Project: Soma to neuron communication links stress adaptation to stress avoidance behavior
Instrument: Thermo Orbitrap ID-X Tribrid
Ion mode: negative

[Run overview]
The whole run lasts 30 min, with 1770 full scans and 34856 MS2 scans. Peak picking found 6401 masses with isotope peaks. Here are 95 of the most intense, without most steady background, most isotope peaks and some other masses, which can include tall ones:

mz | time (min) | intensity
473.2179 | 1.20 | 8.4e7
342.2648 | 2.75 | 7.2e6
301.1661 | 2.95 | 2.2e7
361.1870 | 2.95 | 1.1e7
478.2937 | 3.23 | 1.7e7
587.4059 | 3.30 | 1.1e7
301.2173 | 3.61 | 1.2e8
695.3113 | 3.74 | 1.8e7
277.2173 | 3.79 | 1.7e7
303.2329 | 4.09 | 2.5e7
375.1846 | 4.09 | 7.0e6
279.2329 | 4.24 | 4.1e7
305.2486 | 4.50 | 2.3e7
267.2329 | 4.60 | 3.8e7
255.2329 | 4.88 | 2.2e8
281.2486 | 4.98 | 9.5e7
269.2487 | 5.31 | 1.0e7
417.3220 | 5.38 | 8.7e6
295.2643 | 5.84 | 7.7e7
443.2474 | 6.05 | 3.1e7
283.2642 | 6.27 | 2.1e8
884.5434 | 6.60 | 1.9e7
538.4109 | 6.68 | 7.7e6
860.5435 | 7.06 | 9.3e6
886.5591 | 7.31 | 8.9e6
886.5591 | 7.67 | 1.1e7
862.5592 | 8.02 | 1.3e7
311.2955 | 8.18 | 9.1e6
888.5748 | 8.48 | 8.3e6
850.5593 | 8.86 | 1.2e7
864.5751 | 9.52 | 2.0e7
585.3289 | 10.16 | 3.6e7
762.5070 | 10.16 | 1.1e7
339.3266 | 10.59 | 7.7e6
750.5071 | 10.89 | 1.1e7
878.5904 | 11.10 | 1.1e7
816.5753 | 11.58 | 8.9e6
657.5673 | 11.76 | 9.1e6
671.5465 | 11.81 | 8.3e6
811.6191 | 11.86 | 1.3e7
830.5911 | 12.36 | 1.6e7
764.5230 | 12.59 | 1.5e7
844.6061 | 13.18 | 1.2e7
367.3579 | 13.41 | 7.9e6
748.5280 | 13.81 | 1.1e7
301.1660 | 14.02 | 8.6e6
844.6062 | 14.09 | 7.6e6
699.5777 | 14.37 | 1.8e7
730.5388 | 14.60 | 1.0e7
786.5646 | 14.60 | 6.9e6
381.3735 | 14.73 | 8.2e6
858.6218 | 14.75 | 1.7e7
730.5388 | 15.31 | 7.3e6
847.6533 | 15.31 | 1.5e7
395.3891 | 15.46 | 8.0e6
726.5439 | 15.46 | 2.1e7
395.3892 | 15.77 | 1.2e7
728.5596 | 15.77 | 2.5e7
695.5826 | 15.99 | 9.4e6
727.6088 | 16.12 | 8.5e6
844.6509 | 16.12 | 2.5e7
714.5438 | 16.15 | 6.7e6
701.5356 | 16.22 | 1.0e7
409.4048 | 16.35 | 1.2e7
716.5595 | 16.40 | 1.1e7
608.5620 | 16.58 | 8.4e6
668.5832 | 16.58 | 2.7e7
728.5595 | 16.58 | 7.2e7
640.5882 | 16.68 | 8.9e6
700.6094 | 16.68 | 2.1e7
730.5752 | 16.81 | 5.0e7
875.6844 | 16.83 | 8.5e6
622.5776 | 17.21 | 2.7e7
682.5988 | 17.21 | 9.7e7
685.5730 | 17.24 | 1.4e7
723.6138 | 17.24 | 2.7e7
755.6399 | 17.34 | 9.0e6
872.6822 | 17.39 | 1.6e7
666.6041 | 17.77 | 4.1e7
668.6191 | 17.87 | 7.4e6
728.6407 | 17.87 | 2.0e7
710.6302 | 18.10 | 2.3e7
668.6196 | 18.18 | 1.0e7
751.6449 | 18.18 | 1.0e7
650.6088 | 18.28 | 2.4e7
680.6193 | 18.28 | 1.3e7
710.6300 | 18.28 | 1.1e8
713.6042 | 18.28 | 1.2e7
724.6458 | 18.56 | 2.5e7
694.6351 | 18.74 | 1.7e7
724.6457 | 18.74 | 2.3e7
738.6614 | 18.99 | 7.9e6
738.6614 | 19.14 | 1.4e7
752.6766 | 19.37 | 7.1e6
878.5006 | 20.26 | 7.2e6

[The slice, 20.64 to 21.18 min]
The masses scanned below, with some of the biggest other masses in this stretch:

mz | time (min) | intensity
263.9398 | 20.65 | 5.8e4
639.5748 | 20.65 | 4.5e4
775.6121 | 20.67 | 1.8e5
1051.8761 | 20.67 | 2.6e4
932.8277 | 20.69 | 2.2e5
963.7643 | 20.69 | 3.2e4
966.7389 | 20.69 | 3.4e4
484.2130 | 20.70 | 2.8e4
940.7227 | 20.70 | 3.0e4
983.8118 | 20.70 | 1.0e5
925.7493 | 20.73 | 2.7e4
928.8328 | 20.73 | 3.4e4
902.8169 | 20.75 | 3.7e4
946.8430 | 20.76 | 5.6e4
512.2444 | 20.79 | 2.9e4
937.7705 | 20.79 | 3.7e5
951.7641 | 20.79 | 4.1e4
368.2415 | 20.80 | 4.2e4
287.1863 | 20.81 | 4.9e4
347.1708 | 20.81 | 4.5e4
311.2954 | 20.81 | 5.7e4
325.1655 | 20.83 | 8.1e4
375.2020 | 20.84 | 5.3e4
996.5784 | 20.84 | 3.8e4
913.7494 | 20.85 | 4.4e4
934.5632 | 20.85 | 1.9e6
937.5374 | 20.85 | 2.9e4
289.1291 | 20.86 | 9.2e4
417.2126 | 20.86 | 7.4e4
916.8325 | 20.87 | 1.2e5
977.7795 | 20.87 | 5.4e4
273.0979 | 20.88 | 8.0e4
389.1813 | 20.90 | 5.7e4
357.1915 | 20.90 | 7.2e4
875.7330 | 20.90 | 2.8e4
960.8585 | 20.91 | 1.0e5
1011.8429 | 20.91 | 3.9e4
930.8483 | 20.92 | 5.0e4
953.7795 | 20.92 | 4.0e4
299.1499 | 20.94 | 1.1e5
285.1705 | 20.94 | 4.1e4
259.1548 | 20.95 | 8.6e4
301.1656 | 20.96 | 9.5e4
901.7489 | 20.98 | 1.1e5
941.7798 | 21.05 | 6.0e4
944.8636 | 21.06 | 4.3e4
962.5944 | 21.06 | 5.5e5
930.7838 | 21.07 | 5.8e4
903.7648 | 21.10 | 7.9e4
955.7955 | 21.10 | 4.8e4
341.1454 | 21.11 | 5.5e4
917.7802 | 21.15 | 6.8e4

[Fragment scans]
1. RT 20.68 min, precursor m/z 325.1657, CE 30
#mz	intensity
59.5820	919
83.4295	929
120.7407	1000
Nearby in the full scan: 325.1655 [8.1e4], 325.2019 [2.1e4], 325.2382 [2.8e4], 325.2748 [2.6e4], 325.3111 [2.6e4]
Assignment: Ion formula probably C17H25O6-. This scan alone may not settle the call. Some main peaks are unassigned, so the spectrum may be mixed. The spectrum may be mixed.

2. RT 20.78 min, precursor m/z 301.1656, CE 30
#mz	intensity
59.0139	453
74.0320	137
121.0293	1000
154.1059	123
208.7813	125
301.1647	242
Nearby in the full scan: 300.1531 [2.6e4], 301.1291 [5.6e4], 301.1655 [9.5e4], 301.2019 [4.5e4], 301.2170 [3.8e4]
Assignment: Ion formula C15H25O6-; adduct and structure open. Confidence 0.92.
Annotated peaks:
- 301.1647: C15H25O6- precursor
- 121.0293: C7H5O2-
- 59.0139: C2H3O2-

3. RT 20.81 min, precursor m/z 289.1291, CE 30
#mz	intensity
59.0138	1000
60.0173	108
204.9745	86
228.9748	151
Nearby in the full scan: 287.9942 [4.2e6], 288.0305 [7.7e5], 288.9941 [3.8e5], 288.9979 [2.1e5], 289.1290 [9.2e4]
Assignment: Ion formula probably C13H21O7-. Another ion of the same compound would help confirm this. Confidence 0.86. The spectrum may be mixed.
Annotated peaks:
- 59.0138: C2H3O2-

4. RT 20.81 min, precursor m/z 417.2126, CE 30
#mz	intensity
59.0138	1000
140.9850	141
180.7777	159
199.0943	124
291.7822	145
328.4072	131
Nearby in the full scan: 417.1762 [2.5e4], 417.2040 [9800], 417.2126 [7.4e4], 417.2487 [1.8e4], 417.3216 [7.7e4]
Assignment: Ion formula probably C20H33O9-. This scan alone may not settle the call. Confidence 0.88. The spectrum may be mixed.
Annotated peaks:
- 59.0138: C2H3O2-

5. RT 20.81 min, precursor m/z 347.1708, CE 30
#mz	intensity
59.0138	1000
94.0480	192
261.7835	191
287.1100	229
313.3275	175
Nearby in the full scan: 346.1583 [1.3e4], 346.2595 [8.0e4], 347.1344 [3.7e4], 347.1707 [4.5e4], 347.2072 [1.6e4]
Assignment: Ion formula C16H27O8-; adduct and structure open. Confidence 0.91.
Annotated peaks:
- 59.0138: C2H3O2-

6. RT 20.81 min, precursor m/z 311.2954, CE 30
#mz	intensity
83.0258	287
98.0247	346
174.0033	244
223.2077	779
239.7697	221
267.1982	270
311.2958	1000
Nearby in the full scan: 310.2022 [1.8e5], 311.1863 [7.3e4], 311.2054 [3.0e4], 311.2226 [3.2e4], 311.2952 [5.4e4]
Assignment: C20H39O2-; most likely C20H40O2 as [M-H]-. No structure assigned. The spectrum may be mixed.

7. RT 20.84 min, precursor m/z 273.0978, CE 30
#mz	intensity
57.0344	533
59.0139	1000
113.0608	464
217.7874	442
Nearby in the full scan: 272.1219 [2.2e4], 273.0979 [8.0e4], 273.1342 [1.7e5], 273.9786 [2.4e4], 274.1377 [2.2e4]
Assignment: Ion formula C12H17O7-; adduct and structure open. Confidence 0.97.
Annotated peaks:
- 113.0608: C6H9O2-
- 59.0139: C2H3O2-
- 57.0344: C3H5O-

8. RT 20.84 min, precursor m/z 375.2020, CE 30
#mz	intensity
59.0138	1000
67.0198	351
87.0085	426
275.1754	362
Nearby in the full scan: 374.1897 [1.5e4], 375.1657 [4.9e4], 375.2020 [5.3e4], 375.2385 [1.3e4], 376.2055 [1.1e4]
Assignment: Ion formula C18H31O8-; adduct and structure open. Confidence 0.93.
Annotated peaks:
- 87.0085: C3H3O3-
- 67.0198: C4H3O-
- 59.0138: C2H3O2-

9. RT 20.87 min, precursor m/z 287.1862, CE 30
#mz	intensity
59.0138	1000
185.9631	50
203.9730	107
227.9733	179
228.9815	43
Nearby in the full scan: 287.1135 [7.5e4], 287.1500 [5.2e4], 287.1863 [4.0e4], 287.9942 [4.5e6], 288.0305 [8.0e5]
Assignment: Ion formula C15H27O5-; adduct and structure open. Another ion of the same compound would help confirm this. Confidence 0.93.
Annotated peaks:
- 59.0138: C2H3O2-

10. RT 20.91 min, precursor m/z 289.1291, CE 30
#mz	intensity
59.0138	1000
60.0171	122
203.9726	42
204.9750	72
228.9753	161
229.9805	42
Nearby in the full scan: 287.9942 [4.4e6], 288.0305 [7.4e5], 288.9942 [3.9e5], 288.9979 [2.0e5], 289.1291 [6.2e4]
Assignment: Ion formula C13H21O7-; adduct and structure open. Another ion of the same compound would help confirm this. Confidence 0.94.
Annotated peaks:
- 59.0138: C2H3O2-

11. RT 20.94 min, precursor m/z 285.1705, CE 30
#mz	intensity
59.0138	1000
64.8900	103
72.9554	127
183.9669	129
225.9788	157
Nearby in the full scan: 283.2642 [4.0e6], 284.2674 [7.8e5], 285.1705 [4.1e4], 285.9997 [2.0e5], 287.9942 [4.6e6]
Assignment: Ion formula C15H25O5-; adduct and structure open. Confidence 0.91.
Annotated peaks:
- 59.0138: C2H3O2-

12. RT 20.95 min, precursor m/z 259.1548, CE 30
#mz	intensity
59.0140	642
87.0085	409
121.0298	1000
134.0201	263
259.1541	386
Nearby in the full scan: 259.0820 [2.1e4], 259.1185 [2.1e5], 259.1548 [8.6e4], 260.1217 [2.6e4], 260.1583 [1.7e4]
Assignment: Ion formula C13H23O5-; adduct and structure open. Confidence 0.99.
Annotated peaks:
- 259.1541: C13H23O5- precursor
- 121.0298: C7H5O2-
- 87.0085: C3H3O3-
- 59.0140: C2H3O2-

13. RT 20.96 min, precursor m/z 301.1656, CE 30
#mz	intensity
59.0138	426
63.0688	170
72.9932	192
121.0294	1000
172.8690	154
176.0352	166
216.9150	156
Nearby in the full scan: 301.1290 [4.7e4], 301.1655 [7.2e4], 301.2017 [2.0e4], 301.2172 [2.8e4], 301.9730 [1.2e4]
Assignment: Ion formula C15H25O6-; adduct and structure open. Confidence 0.96.
Annotated peaks:
- 121.0294: C7H5O2-
- 72.9932: C2HO3-
- 59.0138: C2H3O2-

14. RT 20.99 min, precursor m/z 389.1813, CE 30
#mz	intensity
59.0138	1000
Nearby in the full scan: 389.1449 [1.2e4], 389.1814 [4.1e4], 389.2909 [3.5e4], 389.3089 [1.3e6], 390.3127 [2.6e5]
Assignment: Ion formula C18H29O9-; adduct and structure open. Confidence 0.93.
Annotated peaks:
- 59.0138: C2H3O2-

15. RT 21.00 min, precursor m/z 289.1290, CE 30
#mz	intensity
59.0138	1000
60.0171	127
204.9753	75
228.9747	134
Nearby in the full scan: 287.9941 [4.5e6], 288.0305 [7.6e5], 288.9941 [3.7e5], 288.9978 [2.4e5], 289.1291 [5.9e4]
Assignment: Ion formula C13H21O7-; adduct and structure open. Another ion of the same compound would help confirm this. Confidence 0.95.
Annotated peaks:
- 59.0138: C2H3O2-

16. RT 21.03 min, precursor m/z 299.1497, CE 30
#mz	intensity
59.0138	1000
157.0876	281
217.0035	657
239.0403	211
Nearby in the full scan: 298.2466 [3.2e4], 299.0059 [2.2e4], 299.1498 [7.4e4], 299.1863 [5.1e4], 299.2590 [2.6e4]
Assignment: Ion formula C15H23O6-; adduct and structure open. Confidence 0.92.
Annotated peaks:
- 157.0876: C8H13O3-
- 59.0138: C2H3O2-

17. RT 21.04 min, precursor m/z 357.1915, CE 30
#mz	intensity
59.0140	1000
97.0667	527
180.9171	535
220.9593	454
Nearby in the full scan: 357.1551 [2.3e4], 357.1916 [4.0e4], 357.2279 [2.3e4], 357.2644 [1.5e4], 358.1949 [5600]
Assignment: Ion formula C18H29O7-; adduct and structure open. Confidence 0.94.
Annotated peaks:
- 97.0667: C6H9O-
- 59.0140: C2H3O2-

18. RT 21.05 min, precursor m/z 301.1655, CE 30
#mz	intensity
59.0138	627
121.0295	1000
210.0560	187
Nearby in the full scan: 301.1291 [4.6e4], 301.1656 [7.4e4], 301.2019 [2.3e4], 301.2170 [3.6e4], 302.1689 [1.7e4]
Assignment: Ion formula C15H25O6-; adduct and structure open. Confidence 0.93.
Annotated peaks:
- 121.0295: C7H5O2-
- 59.0138: C2H3O2-

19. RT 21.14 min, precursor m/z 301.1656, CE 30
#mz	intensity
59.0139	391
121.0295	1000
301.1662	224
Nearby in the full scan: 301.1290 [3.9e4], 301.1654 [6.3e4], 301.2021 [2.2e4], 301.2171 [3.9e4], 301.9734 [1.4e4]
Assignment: Ion formula C15H25O6-; adduct and structure open. Confidence 0.99.
Annotated peaks:
- 301.1662: C15H25O6- precursor
- 121.0295: C7H5O2-
- 59.0139: C2H3O2-

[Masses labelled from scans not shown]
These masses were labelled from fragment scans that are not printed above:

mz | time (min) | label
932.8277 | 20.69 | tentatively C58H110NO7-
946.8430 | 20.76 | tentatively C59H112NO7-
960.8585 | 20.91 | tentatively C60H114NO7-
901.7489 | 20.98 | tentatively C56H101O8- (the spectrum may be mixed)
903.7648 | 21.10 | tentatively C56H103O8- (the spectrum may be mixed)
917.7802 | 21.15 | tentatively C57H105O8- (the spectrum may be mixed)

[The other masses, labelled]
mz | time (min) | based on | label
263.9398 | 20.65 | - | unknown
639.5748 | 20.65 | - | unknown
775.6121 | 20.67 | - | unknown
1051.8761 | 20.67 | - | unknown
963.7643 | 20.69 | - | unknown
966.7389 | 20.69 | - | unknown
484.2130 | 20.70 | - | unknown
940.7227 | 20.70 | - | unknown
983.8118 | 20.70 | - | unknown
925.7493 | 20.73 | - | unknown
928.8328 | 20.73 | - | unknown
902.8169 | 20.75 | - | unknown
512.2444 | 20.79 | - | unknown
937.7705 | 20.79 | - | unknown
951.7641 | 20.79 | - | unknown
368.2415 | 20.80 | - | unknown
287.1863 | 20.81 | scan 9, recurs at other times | probably C15H27O5- (perhaps background, or a peak's tail)
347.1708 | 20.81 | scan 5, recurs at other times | C16H27O8- (perhaps background, or a peak's tail)
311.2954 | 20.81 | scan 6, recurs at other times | probably C20H40O2 [M-H]- (the spectrum may be mixed) (perhaps background, or a peak's tail)
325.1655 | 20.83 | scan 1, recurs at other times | tentatively C17H25O6- (the spectrum may be mixed) (perhaps background, or a peak's tail)
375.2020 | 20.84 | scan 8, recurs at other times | C18H31O8- (perhaps background, or a peak's tail)
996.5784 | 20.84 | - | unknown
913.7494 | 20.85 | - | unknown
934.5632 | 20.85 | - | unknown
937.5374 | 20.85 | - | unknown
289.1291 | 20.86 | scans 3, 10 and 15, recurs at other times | tentatively C13H21O7- (the spectrum may be mixed) (perhaps background, or a peak's tail)
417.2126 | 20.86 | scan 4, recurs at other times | tentatively C20H33O9- (the spectrum may be mixed) (perhaps background, or a peak's tail)
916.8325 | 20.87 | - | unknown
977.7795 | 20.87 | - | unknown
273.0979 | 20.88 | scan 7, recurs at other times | C12H17O7- (perhaps background, or a peak's tail)
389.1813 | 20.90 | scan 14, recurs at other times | C18H29O9- (perhaps background, or a peak's tail)
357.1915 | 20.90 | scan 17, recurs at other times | C18H29O7- (perhaps background, or a peak's tail)
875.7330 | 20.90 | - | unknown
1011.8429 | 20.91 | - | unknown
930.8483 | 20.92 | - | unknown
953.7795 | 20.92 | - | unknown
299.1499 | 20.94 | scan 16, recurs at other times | C15H23O6- (perhaps background, or a peak's tail)
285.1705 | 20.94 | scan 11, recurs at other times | C15H25O5- (perhaps background, or a peak's tail)
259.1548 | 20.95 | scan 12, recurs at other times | C13H23O5- (perhaps background, or a peak's tail)
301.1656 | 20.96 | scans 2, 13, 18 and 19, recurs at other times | C15H25O6- (perhaps background, or a peak's tail)
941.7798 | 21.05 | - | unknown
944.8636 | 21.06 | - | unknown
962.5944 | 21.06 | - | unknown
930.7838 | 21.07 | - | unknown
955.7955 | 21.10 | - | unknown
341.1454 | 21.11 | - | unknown